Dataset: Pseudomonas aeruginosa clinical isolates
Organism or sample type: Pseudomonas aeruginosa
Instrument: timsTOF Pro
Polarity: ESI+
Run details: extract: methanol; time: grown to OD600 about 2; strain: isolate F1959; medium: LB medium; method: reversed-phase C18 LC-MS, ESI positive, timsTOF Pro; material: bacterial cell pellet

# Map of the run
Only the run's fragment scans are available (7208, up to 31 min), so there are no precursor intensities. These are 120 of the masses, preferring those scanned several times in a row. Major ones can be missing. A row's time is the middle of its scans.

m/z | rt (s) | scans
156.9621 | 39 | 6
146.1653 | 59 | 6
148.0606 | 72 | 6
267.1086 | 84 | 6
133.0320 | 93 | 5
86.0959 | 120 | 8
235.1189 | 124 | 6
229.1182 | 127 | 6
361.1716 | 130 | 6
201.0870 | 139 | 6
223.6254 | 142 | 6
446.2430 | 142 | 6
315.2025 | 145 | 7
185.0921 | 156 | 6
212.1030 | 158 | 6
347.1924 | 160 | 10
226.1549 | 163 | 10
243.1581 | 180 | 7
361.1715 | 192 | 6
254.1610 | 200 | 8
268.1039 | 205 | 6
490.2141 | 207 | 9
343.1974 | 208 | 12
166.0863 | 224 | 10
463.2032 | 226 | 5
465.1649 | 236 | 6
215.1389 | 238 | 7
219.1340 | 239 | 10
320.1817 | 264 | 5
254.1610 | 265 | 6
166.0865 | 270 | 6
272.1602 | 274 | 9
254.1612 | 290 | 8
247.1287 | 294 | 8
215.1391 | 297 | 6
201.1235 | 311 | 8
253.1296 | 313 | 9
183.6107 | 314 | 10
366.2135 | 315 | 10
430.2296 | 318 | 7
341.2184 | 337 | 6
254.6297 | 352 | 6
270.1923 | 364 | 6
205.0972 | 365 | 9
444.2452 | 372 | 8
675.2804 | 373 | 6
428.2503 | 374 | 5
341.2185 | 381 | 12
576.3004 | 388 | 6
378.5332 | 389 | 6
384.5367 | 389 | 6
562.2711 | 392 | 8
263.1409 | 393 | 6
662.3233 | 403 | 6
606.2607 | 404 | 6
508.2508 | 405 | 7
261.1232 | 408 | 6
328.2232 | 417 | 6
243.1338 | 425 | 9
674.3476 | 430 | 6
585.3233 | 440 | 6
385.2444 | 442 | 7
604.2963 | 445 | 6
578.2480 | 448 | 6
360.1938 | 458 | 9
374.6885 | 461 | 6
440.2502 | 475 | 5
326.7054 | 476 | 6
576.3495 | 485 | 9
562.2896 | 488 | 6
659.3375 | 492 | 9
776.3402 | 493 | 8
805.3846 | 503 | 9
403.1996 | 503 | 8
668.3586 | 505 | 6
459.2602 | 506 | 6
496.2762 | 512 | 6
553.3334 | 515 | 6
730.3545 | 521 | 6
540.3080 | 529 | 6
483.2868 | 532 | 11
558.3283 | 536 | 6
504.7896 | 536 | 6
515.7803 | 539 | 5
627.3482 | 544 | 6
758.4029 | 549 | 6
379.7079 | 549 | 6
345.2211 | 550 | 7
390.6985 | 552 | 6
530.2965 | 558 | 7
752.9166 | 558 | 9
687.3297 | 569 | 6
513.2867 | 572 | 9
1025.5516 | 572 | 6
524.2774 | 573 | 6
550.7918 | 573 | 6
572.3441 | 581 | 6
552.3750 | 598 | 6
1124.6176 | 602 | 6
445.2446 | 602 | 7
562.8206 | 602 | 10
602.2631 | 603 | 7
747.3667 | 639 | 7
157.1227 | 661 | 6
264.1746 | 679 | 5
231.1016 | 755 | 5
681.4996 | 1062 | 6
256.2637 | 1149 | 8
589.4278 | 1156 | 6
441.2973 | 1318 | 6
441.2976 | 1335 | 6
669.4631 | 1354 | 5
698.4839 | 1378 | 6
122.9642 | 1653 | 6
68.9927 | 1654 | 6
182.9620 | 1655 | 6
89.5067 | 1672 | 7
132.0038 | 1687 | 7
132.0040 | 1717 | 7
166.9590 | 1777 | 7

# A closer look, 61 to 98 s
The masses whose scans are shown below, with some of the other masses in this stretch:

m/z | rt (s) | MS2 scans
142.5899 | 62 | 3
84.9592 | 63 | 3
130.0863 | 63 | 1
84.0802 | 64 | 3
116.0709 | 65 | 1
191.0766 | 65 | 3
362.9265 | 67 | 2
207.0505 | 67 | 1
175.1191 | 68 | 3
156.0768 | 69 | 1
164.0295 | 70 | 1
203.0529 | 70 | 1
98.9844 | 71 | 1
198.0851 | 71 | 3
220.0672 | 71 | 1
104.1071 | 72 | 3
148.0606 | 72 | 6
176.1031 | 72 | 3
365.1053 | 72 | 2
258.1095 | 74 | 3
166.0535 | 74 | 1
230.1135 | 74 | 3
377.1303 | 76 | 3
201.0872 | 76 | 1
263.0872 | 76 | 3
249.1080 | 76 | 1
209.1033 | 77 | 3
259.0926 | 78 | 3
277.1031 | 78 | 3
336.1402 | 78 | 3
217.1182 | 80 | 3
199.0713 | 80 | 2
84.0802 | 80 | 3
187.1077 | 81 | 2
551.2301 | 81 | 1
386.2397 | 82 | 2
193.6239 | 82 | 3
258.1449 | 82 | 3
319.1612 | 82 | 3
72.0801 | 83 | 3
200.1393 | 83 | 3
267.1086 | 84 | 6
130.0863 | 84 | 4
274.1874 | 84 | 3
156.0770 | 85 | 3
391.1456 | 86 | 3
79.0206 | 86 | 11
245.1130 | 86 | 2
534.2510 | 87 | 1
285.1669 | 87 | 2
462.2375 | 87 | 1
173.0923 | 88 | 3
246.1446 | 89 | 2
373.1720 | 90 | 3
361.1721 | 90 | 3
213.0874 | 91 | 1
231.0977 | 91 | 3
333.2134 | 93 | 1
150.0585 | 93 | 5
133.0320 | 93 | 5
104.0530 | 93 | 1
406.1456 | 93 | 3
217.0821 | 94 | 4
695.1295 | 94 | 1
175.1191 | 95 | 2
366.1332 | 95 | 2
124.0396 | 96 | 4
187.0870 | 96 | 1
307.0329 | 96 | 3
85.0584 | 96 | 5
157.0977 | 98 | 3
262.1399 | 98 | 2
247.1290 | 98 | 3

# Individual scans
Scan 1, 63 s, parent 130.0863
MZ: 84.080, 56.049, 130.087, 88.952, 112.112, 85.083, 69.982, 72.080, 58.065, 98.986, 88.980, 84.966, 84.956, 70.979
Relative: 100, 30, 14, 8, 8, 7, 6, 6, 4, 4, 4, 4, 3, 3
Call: C6H12NO2+; most likely C6H11NO2 as [M+H]+. No structure assigned.
Assigned peaks: 56.049 = C3H6N+ (loss of C3H6O2); 58.065 = C3H8N+ (loss of C3H4O2); 84.080 = C5H10N+ (loss of CH2O2); 130.087 = precursor
Chance of each structure for C6H11NO2 [M+H]+: Pipecolic acid, O=C(O)C1CCCCN1: 0.27; other: 0.73

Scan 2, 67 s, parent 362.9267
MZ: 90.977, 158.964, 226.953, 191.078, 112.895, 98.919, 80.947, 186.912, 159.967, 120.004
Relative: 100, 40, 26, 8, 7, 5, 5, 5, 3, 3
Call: Reads as salt cluster ion.

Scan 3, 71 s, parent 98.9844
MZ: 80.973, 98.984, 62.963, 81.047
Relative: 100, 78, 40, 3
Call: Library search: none. No formula scored well. Precursor loses H2O to 80.973, 2 H2O to 62.963.

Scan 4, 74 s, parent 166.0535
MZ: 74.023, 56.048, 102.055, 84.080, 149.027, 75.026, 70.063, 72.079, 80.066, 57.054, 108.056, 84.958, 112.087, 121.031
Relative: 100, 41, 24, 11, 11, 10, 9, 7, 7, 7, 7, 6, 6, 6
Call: [M+H]+ of C5H11NO3S; best candidate, uncertain: Methionine sulfoxide, C[S+]([O-])CCC(N)C(=O)O. A better scan would help confirm this.
Assigned peaks: 74.023 = C2H4NO2+ (loss of C3H8OS); 84.080 = C5H10N+ (loss of H2O3S); 102.055 = C4H8NO2+ (loss of CH4OS); 121.031 = C4H9O2S+ (loss of CH3NO); 149.027 = C5H9O3S+ (loss of NH3)
Chance of each structure for C5H11NO3S [M+H]+: Methionine sulfoxide, C[S+]([O-])CCC(N)C(=O)O: 0.67; other: 0.33

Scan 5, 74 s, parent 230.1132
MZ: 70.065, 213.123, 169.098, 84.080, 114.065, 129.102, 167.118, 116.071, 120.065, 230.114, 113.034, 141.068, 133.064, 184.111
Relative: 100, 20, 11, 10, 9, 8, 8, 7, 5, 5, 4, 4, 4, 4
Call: C9H16N3O4+; most likely C9H15N3O4 as [M+H]+. No structure assigned.
Assigned peaks: 70.065 = C4H8N+; 84.080 = C5H10N+; 113.034 = C4H5N2O2+; 116.071 = C5H10NO2+; 120.065 = C4H10NO3+; 129.102 = C6H13N2O+; 169.098 = C8H13N2O2+ (loss of CH3NO2); 230.114 = precursor

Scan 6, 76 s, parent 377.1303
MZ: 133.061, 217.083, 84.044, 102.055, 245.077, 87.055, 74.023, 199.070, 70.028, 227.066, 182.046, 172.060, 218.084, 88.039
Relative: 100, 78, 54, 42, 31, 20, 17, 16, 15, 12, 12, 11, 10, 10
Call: C13H21N4O9+; most likely C13H20N4O9 as [M+H]+. No structure assigned.
Assigned peaks: 70.028 = C3H4NO+; 74.023 = C2H4NO2+; 84.044 = C4H6NO+; 87.055 = C3H7N2O+; 88.039 = C3H6NO2+; 102.055 = C4H8NO2+; 133.061 = C4H9N2O3+; 172.060 = C7H10NO4+; 182.046 = C8H8NO4+; 217.083 = C8H13N2O5+; 227.066 = C9H11N2O5+; 245.077 = C9H13N2O6+
Chance of each structure for C13H20N4O9 [M+H]+: Asp-Glu-Asn, NC(=O)CC(NC(=O)C(CCC(=O)O)NC(=O)C(N)CC(=O)O)C(=O)O: 0.46; Glu-Asp-Asn, NC(=O)CC(NC(=O)C(CC(=O)O)NC(=O)C(N)CCC(=O)O)C(=O)O: 0.03; other: 0.51

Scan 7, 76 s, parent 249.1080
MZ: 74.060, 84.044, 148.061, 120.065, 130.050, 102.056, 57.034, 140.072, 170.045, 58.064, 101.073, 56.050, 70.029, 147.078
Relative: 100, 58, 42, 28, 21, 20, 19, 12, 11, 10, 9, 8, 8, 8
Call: Tentatively Thr-Glu, CC(O)C(N)C(=O)NC(CCC(=O)O)C(=O)O or a related isomer (C9H16N2O6, [M+H]+).
Assigned peaks: 56.050 = C3H6N+; 57.034 = C3H5O+; 70.029 = C3H4NO+; 74.060 = C3H8NO+; 84.044 = C4H6NO+; 102.056 = C4H8NO2+; 120.065 = C4H10NO3+; 130.050 = C5H8NO3+; 148.061 = C5H10NO4+; 170.045 = C7H8NO4+

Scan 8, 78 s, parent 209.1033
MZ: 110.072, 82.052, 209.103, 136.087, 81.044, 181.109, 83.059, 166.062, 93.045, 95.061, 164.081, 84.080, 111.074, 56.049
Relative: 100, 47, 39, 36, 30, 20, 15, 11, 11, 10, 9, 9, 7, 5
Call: C9H13N4O2+; most likely C9H12N4O2 as [M+H]+. No structure assigned.
Assigned peaks: 56.049 = C3H6N+; 81.044 = C4H5N2+; 84.080 = C5H10N+; 93.045 = C5H5N2+; 95.061 = C5H7N2+; 110.072 = C5H8N3+ (loss of C4H5NO2); 136.087 = C7H10N3+ (loss of C2H3NO2); 164.081 = C8H10N3O+ (loss of CH3NO); 166.062 = C7H8N3O2+ (loss of C2H5N); 181.109 = C8H13N4O+ (loss of CO); 209.103 = precursor
Chance of each structure for C9H12N4O2 [M+H]+: 3-(1H-imidazol-5-ylmethyl)-6-methylpiperazine-2,5-dione, CC1NC(=O)C(Cc2cnc[nH]2)NC1=O (in silico): 0.15; CC1N=C(C(N)Cc2cnc[nH]2)OC1=O (in silico): 0.03; other: 0.82

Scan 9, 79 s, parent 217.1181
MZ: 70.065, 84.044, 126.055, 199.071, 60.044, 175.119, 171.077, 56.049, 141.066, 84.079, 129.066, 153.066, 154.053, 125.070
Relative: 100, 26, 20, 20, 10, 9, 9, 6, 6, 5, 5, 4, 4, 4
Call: C9H17N2O4+; most likely C9H16N2O4 as [M+H]+. No structure assigned.
Assigned peaks: 56.049 = C3H6N+; 60.044 = C2H6NO+; 70.065 = C4H8N+; 84.044 = C4H6NO+; 126.055 = C6H8NO2+ (loss of C3H9NO2); 129.066 = C5H9N2O2+ (loss of C4H8O2); 141.066 = C6H9N2O2+ (loss of C3H8O2); 153.066 = C7H9N2O2+; 171.077 = C7H11N2O3+ (loss of C2H6O)

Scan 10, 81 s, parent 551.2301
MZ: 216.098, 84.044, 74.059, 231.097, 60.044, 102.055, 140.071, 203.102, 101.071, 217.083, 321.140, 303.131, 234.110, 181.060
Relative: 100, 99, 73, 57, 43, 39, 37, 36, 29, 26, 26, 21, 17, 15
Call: C20H35N6O12+; most likely C20H34N6O12 as [M+H]+. No structure assigned.
Assigned peaks: 60.044 = C2H6NO+; 74.059 = C3H8NO+; 84.044 = C4H6NO+; 101.071 = C4H9N2O+; 102.055 = C4H8NO2+; 140.071 = C7H10NO2+; 181.060 = C8H9N2O3+; 203.102 = C8H15N2O4+; 216.098 = C8H14N3O4+; 303.131 = C11H19N4O6+; 321.140 = C11H21N4O7+
Chance of each structure for C20H34N6O12 [M+H]+: CC(O)C(N)C(=O)NC(CCC(=O)O)C(=O)NC(CO)C(=O)NC(CCC(N)=O)C(=O)NC(CO)C(=O)O (in silico): 0.11; other: 0.89

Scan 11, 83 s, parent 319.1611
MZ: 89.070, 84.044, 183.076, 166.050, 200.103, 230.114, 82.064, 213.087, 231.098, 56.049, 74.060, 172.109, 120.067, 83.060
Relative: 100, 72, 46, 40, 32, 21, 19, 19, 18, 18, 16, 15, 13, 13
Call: Tentatively Ala-Gln-Thr, CC(N)C(=O)NC(CCC(N)=O)C(=O)NC(C(=O)O)C(C)O or a related isomer (C12H22N4O6, [M+H]+).
Assigned peaks: 56.049 = C3H6N+; 74.060 = C3H8NO+; 83.060 = C4H7N2+; 84.044 = C4H6NO+; 89.070 = C3H9N2O+; 166.050 = C8H8NO3+; 183.076 = C8H11N2O3+; 200.103 = C8H14N3O3+; 213.087 = C9H13N2O4+; 230.114 = C9H16N3O4+ (loss of C3H7NO2); 231.098 = C9H15N2O5+ (loss of C3H8N2O)
Chance of each structure for C12H22N4O6 [M+H]+: Ala-Gln-Thr, CC(N)C(=O)NC(CCC(N)=O)C(=O)NC(C(=O)O)C(C)O: 0.37; other: 0.63

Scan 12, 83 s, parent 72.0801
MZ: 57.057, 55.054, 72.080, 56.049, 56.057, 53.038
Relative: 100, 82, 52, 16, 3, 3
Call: C4H10N+; most likely C4H9N as [M+H]+. No structure assigned.
Assigned peaks: 55.054 = C4H7+ (loss of NH3); 56.049 = C3H6N+ (loss of CH4); 72.080 = precursor
Chance of each structure for C4H9N [M+H]+: Pyrrolidine, C1CCNC1: 0.32; cyclopropyl(methanidyl)azanium, [CH2-][NH2+]C1CC1: 0.06; methanidyl(prop-2-enyl)azanium, C=CC[NH2+][CH2-]: 0.05; 1-methanidylazetidin-1-ium, [CH2-][NH+]1CCC1: 0.05; N-methylprop-1-en-2-amine, C=C(C)NC: 0.04; other: 0.48

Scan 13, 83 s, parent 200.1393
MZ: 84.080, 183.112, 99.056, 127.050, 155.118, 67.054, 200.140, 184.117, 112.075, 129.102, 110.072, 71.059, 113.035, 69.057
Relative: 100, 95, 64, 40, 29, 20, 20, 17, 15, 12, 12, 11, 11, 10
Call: The ion is C9H18N3O2+.
Assigned peaks: 67.054 = C5H7+; 84.080 = C5H10N+; 99.056 = C4H7N2O+; 110.072 = C5H8N3+ (loss of C4H10O2); 112.075 = C6H10NO+ (loss of C3H8N2O); 113.035 = C4H5N2O2+ (loss of C5H13N); 127.050 = C5H7N2O2+ (loss of C4H11N); 129.102 = C6H13N2O+ (loss of C3H5NO); 155.118 = C8H15N2O+ (loss of CH3NO); 183.112 = C9H15N2O2+ (loss of NH3); 200.140 = precursor
Chance of each structure for C9H17N3O2 [M+H]+: 3-(4-aminobutyl)-6-methylpiperazine-2,5-dione, CC1NC(=O)C(CCCCN)NC1=O: 0.27; other: 0.73

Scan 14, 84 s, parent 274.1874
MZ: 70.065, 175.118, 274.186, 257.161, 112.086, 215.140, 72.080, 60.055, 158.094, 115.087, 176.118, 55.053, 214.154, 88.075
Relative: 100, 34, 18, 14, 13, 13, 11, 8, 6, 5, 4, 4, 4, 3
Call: C11H24N5O3+; most likely C11H23N5O3 as [M+H]+. No structure assigned. Likely class: Carboxylic acids and derivatives.
Assigned peaks: 70.065 = C4H8N+; 72.080 = C4H10N+; 112.086 = C5H10N3+; 115.087 = C5H11N2O+; 175.118 = C6H15N4O2+ (loss of C5H9NO); 215.140 = C10H19N2O3+ (loss of CH5N3); 257.161 = C11H21N4O3+ (loss of NH3); 274.186 = precursor
Chance of each structure for C11H23N5O3 [M+H]+: Arg-Val, CC(C)C(NC(=O)C(N)CCCNC(=N)N)C(=O)O: 0.20; other: 0.80

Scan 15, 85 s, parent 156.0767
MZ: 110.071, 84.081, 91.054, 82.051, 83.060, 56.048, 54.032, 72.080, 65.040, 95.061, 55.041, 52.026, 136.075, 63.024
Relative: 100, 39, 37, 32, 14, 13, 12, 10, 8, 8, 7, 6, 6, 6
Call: C6H10N3O2+; most likely C6H9N3O2 as [M+H]+. No structure assigned. A better scan would help confirm this.
Assigned peaks: 63.024 = C5H3+ (loss of CH7N3O2); 83.060 = C4H7N2+ (loss of C2H3NO2); 84.081 = C5H10N+ (loss of CN2O2); 95.061 = C5H7N2+ (loss of CH3NO2); 110.071 = C5H8N3+ (loss of CH2O2)
Chance of each structure for C6H9N3O2 [M+H]+: histidine, NC(Cc1c[nH]cn1)C(=O)O: 0.32; 3-Imidazolyl-alanine, NC(Cc1ncc[nH]1)C(=O)O: 0.03; other: 0.65

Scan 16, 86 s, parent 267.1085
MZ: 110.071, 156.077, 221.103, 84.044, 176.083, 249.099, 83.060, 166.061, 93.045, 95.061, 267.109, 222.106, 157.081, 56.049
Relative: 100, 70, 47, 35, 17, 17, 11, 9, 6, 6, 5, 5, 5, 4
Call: Tentatively O=C1CCC(C(=O)NC(Cc2cnc[nH]2)C(=O)O)N1 or a related isomer (C11H14N4O4, [M+H]+). Likely class: Carboxylic acids and derivatives.
Assigned peaks: 56.049 = C3H6N+; 83.060 = C4H7N2+; 84.044 = C4H6NO+; 93.045 = C5H5N2+; 95.061 = C5H7N2+; 110.071 = C5H8N3+; 156.077 = C6H10N3O2+; 166.061 = C7H8N3O2+; 176.083 = C9H10N3O+ (loss of C2H5NO3); 221.103 = C10H13N4O2+ (loss of CH2O2); 249.099 = C11H13N4O3+ (loss of H2O); 267.109 = precursor

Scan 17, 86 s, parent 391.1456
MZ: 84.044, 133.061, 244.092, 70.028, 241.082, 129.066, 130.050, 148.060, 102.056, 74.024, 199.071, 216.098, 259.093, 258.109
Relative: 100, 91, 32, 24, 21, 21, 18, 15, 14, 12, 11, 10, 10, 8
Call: Tentatively Asp-Gln-Glu, NC(=O)CCC(NC(=O)C(N)CC(=O)O)C(=O)NC(CCC(=O)O)C(=O)O or a related isomer (C14H22N4O9, [M+H]+).
Assigned peaks: 70.028 = C3H4NO+; 74.024 = C2H4NO2+; 84.044 = C4H6NO+; 129.066 = C5H9N2O2+; 130.050 = C5H8NO3+; 133.061 = C4H9N2O3+; 148.060 = C5H10NO4+; 199.071 = C8H11N2O4+; 216.098 = C8H14N3O4+; 241.082 = C10H13N2O5+; 244.092 = C9H14N3O5+; 258.109 = C10H16N3O5+; 259.093 = C10H15N2O6+

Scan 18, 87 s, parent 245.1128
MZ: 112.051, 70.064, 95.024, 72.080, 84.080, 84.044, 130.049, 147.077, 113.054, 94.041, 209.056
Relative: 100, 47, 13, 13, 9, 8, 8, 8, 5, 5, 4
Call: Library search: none. No formula scored well. Fragments with one fitting formula: 130.049 C5H8NO3+, 95.024 C4H3N2O+, 84.080 C5H10N+, 84.044 C4H6NO+, 72.080 C4H10N+, 70.064 C4H8N+. Possible markers: 70.064 (proline immonium).

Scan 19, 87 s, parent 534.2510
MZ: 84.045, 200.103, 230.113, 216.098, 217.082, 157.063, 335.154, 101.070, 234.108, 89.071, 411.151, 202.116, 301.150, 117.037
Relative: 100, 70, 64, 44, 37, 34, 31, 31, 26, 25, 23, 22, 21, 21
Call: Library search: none. No formula scored well. Fragments with one fitting formula: 101.070 C4H9N2O+, 89.071 C3H9N2O+, 84.045 C4H6NO+. Possible markers: 84.045 (glutamate or glutamine fragment).

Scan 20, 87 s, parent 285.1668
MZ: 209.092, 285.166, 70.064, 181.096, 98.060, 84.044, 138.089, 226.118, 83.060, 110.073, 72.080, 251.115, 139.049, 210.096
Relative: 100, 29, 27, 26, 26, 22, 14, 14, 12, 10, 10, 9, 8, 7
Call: C11H21N6O3+; most likely C11H20N6O3 as [M+H]+. No structure assigned. Likely class: Carboxylic acids and derivatives.
Assigned peaks: 83.060 = C4H7N2+; 84.044 = C4H6NO+; 98.060 = C5H8NO+; 226.118 = C10H16N3O3+ (loss of CH5N3); 285.166 = precursor
Chance of each structure for C11H20N6O3 [M+H]+: N=C(N)NCCCC1NC(=O)C(CCC(N)=O)NC1=O (in silico): 0.14; other: 0.86

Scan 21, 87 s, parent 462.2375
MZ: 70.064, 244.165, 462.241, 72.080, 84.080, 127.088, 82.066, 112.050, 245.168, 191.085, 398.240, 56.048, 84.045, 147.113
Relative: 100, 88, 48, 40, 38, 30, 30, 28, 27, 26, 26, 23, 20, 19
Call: Best ion formula, uncertain: C19H36N5O6S+. A better scan would help confirm this.
Assigned peaks: 72.080 = C4H10N+; 82.066 = C5H8N+; 84.045 = C4H6NO+; 112.050 = C4H6N3O+; 127.088 = C6H11N2O+; 147.113 = C6H15N2O2+; 244.165 = C11H22N3O3+; 398.240 = C18H32N5O5+ (loss of CH4OS); 462.241 = precursor

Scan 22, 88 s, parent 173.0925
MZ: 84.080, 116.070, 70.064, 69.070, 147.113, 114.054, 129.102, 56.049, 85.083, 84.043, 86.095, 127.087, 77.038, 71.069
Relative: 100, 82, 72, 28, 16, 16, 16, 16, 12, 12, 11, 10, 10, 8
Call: [M+H]+ of C7H12N2O3; probably Glycyl-L-proline, NCC(=O)N1CCCC1C(=O)O or a near isomer. Likely class: Carboxylic acids and derivatives. A better scan would help confirm this.
Assigned peaks: 56.049 = C3H6N+; 69.070 = C5H9+; 70.064 = C4H8N+; 77.038 = C6H5+; 84.080 = C5H10N+ (loss of C2H3NO3); 116.070 = C5H10NO2+ (loss of C2H3NO); 127.087 = C6H11N2O+ (loss of CH2O2); 129.102 = C6H13N2O+ (loss of CO2)

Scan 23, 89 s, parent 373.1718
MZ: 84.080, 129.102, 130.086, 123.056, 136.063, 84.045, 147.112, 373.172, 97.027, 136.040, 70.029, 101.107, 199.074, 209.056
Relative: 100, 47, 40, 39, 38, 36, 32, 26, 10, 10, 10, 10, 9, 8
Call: Tentatively PyroGlu-Asp-Lys, NCCCCC(NC(=O)C(CC(=O)O)NC(=O)C1CCC(=O)N1)C(=O)O or a related isomer (C15H24N4O7, [M+H]+).
Assigned peaks: 70.029 = C3H4NO+; 84.045 = C4H6NO+; 84.080 = C5H10N+; 97.027 = C3H3N3O+•; 101.107 = C5H13N2+; 123.056 = C6H7N2O+; 129.102 = C6H13N2O+; 130.086 = C6H12NO2+; 136.040 = C7H6NO2+; 136.063 = C7H8N2O+•; 147.112 = C6H15N2O2+; 209.056 = C9H9N2O4+; 373.172 = precursor
Chance of each structure: PyroGlu-Asp-Lys, NCCCCC(NC(=O)C(CC(=O)O)NC(=O)C1CCC(=O)N1)C(=O)O as [M+H]+: 0.33; Glu-Asp-Lys, NCCCCC(NC(=O)C(CC(=O)O)NC(=O)C(N)CCC(=O)O)C(=O)O as [M+H-H2O]+: 0.03; other: 0.64

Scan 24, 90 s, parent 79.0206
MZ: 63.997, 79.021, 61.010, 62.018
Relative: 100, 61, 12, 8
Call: Likely Dimethyl sulfoxide, C[S+](C)[O-] (C2H6OS, [M+H]+).
Assigned peaks: 61.010 = C2H5S+ (loss of H2O); 79.021 = precursor
Chance of each structure for C2H6OS [M+H]+: Dimethyl sulfoxide, C[S+](C)[O-]: 0.78; other: 0.22

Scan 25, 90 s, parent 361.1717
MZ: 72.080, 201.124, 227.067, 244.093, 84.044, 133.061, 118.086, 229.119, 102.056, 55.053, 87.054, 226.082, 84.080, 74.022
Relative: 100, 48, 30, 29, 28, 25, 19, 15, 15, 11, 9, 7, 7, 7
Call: Tentatively Val-Glu-Asn, CC(C)C(N)C(=O)NC(CCC(=O)O)C(=O)NC(CC(N)=O)C(=O)O or a related isomer (C14H24N4O7, [M+H]+).
Assigned peaks: 72.080 = C4H10N+; 84.044 = C4H6NO+; 118.086 = C5H12NO2+; 133.061 = C4H9N2O3+; 201.124 = C9H17N2O3+; 226.082 = C9H12N3O4+; 227.067 = C9H11N2O5+; 229.119 = C10H17N2O4+; 244.093 = C9H14N3O5+
Chance of each structure for C14H24N4O7 [M+H]+: Val-Glu-Asn, CC(C)C(N)C(=O)NC(CCC(=O)O)C(=O)NC(CC(N)=O)C(=O)O: 0.15; other: 0.85

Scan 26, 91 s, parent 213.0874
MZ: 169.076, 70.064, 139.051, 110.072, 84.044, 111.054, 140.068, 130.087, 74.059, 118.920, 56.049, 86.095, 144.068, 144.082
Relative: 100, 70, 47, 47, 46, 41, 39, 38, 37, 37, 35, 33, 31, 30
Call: Best ion formula, uncertain: C9H13N2O4+. A better scan would help confirm this.

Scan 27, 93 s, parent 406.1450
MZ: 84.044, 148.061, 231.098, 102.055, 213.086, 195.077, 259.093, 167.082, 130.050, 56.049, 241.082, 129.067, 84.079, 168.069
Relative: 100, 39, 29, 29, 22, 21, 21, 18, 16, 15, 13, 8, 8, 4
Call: Tentatively H-Glu-Glu-Glu-OH, NC(CCC(=O)O)C(=O)NC(CCC(=O)O)C(=O)NC(CCC(=O)O)C(=O)O or a related isomer (C15H23N3O10, [M+H]+).
Assigned peaks: 56.049 = C3H6N+; 84.044 = C4H6NO+; 102.055 = C4H8NO2+; 129.067 = C5H9N2O2+; 130.050 = C5H8NO3+; 148.061 = C5H10NO4+; 167.082 = C8H11N2O2+; 195.077 = C9H11N2O3+; 213.086 = C9H13N2O4+; 231.098 = C9H15N2O5+; 241.082 = C10H13N2O5+; 259.093 = C10H15N2O6+

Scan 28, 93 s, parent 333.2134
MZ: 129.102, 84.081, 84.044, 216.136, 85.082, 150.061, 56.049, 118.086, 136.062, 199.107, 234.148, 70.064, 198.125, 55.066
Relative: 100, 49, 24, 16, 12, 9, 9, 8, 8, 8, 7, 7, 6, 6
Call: C14H29N4O5+; most likely C14H28N4O5 as [M+H]+. No structure assigned. Likely class: Polypeptides. A better scan would help confirm this.
Assigned peaks: 56.049 = C3H6N+; 84.044 = C4H6NO+; 84.081 = C5H10N+; 118.086 = C5H12NO2+; 129.102 = C6H13N2O+; 198.125 = C9H16N3O2+; 199.107 = C9H15N2O3+

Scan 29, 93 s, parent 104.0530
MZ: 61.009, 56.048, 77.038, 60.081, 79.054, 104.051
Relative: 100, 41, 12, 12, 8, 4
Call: The ion is C4H10NS+. A better scan would help confirm this.

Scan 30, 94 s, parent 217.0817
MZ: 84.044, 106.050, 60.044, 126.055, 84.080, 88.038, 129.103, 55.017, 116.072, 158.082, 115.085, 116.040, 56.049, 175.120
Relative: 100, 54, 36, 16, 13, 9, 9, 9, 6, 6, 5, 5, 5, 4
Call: Tentatively O=C1CCC(C(=O)NC(CO)C(=O)O)N1 or a related isomer (C8H12N2O5, [M+H]+). Likely class: Carboxylic acids and derivatives.
Assigned peaks: 55.017 = C3H3O+; 56.049 = C3H6N+; 60.044 = C2H6NO+; 84.044 = C4H6NO+; 84.080 = C5H10N+; 106.050 = C3H8NO3+; 126.055 = C6H8NO2+ (loss of C2H5NO3); 129.103 = C6H13N2O+ (loss of C2O4)

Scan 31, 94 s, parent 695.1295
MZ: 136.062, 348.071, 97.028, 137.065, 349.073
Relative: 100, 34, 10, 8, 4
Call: The ion is C20H29N10O14P2+.
Assigned peaks: 97.028 = C5H5O2+; 136.062 = C5H6N5+

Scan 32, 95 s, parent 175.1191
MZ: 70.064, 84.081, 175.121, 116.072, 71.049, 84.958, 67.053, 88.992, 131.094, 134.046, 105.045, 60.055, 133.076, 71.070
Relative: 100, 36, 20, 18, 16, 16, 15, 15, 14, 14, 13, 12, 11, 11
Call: [M+H]+ of C6H14N4O2; best candidate, uncertain: Arginine, NC(N)=NCCCC(N)C(=O)O.

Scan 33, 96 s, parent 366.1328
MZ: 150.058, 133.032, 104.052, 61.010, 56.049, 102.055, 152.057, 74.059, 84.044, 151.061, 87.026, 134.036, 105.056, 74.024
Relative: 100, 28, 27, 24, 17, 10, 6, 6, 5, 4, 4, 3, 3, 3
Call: Tentatively Ser-Glu-Met, CSCCC(NC(=O)C(CCC(=O)O)NC(=O)C(N)CO)C(=O)O or a related isomer (C13H23N3O7S, [M+H]+).
Assigned peaks: 56.049 = C3H6N+; 61.010 = C2H5S+; 84.044 = C4H6NO+; 102.055 = C4H8NO2+; 104.052 = C4H10NS+; 133.032 = C5H9O2S+; 150.058 = C5H12NO2S+

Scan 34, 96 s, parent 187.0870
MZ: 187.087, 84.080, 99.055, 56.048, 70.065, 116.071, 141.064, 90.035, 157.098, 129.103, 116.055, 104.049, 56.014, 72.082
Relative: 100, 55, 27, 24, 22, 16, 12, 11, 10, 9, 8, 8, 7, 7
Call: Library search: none. No formula scored well. Fragments with one fitting formula: 104.049 C7H6N+, 90.035 C6H4N+.

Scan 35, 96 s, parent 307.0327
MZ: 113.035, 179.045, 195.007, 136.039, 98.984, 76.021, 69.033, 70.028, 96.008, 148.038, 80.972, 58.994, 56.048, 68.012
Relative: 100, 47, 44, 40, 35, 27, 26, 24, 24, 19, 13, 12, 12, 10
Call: C9H12N2O8P+; most likely C9H11N2O8P as [M+H]+. No structure assigned.
Assigned peaks: 69.033 = C4H5O+; 70.028 = C3H4NO+; 96.008 = C4H2NO2+; 98.984 = H4O4P+; 113.035 = C4H5N2O2+; 136.039 = C7H6NO2+; 179.045 = C8H7N2O3+

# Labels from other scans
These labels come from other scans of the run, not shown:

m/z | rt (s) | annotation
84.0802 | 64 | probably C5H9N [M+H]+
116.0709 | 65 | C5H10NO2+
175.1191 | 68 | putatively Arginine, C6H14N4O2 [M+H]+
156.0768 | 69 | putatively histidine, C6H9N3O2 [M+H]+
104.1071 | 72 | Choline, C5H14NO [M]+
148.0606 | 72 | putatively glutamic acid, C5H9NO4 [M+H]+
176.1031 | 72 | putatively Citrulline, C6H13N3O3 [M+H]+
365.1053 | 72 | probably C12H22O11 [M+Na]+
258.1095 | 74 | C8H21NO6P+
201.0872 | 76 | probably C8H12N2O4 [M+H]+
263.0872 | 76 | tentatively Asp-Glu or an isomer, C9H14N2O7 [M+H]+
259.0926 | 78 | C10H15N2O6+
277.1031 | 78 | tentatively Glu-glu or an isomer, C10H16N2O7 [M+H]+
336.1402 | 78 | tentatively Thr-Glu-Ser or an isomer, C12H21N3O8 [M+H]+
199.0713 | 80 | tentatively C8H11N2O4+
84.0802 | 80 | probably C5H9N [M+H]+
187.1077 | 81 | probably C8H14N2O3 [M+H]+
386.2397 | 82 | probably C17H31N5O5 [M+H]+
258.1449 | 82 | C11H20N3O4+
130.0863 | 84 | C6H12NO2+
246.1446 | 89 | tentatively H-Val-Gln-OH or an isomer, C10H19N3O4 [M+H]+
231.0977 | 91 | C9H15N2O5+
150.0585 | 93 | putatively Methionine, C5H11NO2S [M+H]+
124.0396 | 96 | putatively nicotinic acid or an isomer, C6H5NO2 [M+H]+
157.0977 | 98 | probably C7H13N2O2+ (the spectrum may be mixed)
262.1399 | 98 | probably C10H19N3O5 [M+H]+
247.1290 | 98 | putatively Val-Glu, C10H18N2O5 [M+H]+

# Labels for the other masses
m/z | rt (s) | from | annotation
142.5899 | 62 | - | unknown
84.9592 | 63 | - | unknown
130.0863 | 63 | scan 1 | probably C6H11NO2 [M+H]+
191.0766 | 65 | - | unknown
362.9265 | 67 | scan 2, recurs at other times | probably a salt cluster ion (perhaps background, or a peak's tail)
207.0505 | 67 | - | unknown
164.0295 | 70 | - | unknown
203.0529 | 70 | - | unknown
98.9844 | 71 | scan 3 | unknown
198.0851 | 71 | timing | probably [M+Na]+ of the molecule that gives 176.1031 (putatively Citrulline)
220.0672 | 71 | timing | probably [M+2Na-H]+ of the molecule that gives 176.1031 (putatively Citrulline)
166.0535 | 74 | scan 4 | tentatively Methionine sulfoxide, C5H11NO3S [M+H]+
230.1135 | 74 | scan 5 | probably C9H15N3O4 [M+H]+
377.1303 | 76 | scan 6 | probably C13H20N4O9 [M+H]+
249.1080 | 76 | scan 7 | tentatively Thr-Glu or an isomer, C9H16N2O6 [M+H]+
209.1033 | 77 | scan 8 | probably C9H12N4O2 [M+H]+
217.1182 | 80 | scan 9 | probably C9H16N2O4 [M+H]+
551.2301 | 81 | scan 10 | probably C20H34N6O12 [M+H]+
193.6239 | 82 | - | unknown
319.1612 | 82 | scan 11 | tentatively Ala-Gln-Thr or an isomer, C12H22N4O6 [M+H]+
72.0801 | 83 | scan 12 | probably C4H9N [M+H]+
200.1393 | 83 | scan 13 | C9H18N3O2+
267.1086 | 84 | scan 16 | tentatively O=C1CCC(C(=O)NC(Cc2cnc[nH]2)C(=O)O)N1 or an isomer, C11H14N4O4 [M+H]+
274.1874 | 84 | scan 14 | probably C11H23N5O3 [M+H]+
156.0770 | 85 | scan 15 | probably C6H9N3O2 [M+H]+
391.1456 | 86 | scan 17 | tentatively Asp-Gln-Glu or an isomer, C14H22N4O9 [M+H]+
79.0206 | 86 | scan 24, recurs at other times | likely Dimethyl sulfoxide, C2H6OS [M+H]+, usually a lab contaminant (perhaps background, or a peak's tail)
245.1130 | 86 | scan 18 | unknown
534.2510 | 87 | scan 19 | unknown
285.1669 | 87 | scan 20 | probably C11H20N6O3 [M+H]+
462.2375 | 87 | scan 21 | tentatively C19H36N5O6S+
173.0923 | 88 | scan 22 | likely Glycyl-L-proline or an isomer, C7H12N2O3 [M+H]+
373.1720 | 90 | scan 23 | tentatively PyroGlu-Asp-Lys or an isomer, C15H24N4O7 [M+H]+
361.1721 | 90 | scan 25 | tentatively Val-Glu-Asn or an isomer, C14H24N4O7 [M+H]+
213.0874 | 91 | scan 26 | tentatively C9H13N2O4+
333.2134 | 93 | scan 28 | probably C14H28N4O5 [M+H]+
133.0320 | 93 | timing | probably [M+H-NH3]+ of the molecule that gives 150.0585 (putatively Methionine)
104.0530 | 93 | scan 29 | probably C4H10NS+
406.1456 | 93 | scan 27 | tentatively H-Glu-Glu-Glu-OH or an isomer, C15H23N3O10 [M+H]+
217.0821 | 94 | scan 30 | tentatively O=C1CCC(C(=O)NC(CO)C(=O)O)N1 or an isomer, C8H12N2O5 [M+H]+
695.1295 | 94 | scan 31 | C20H29N10O14P2+
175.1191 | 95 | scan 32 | tentatively Arginine, C6H14N4O2 [M+H]+
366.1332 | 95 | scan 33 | tentatively Ser-Glu-Met or an isomer, C13H23N3O7S [M+H]+
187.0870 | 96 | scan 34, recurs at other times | unknown (perhaps background, or a peak's tail)
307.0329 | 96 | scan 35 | probably C9H11N2O8P [M+H]+
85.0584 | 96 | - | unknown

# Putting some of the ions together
- At 72 s, 3 masses probably come from one molecule, putatively Citrulline (C6H13N3O3): 176.1031 [M+H]+, 198.0851 [M+Na]+ and 220.0672 [M+2Na-H]+.
- At 93 s, 2 masses probably come from one molecule, putatively Methionine (C5H11NO2S): 150.0585 [M+H]+ and 133.0320 [M+H-NH3]+.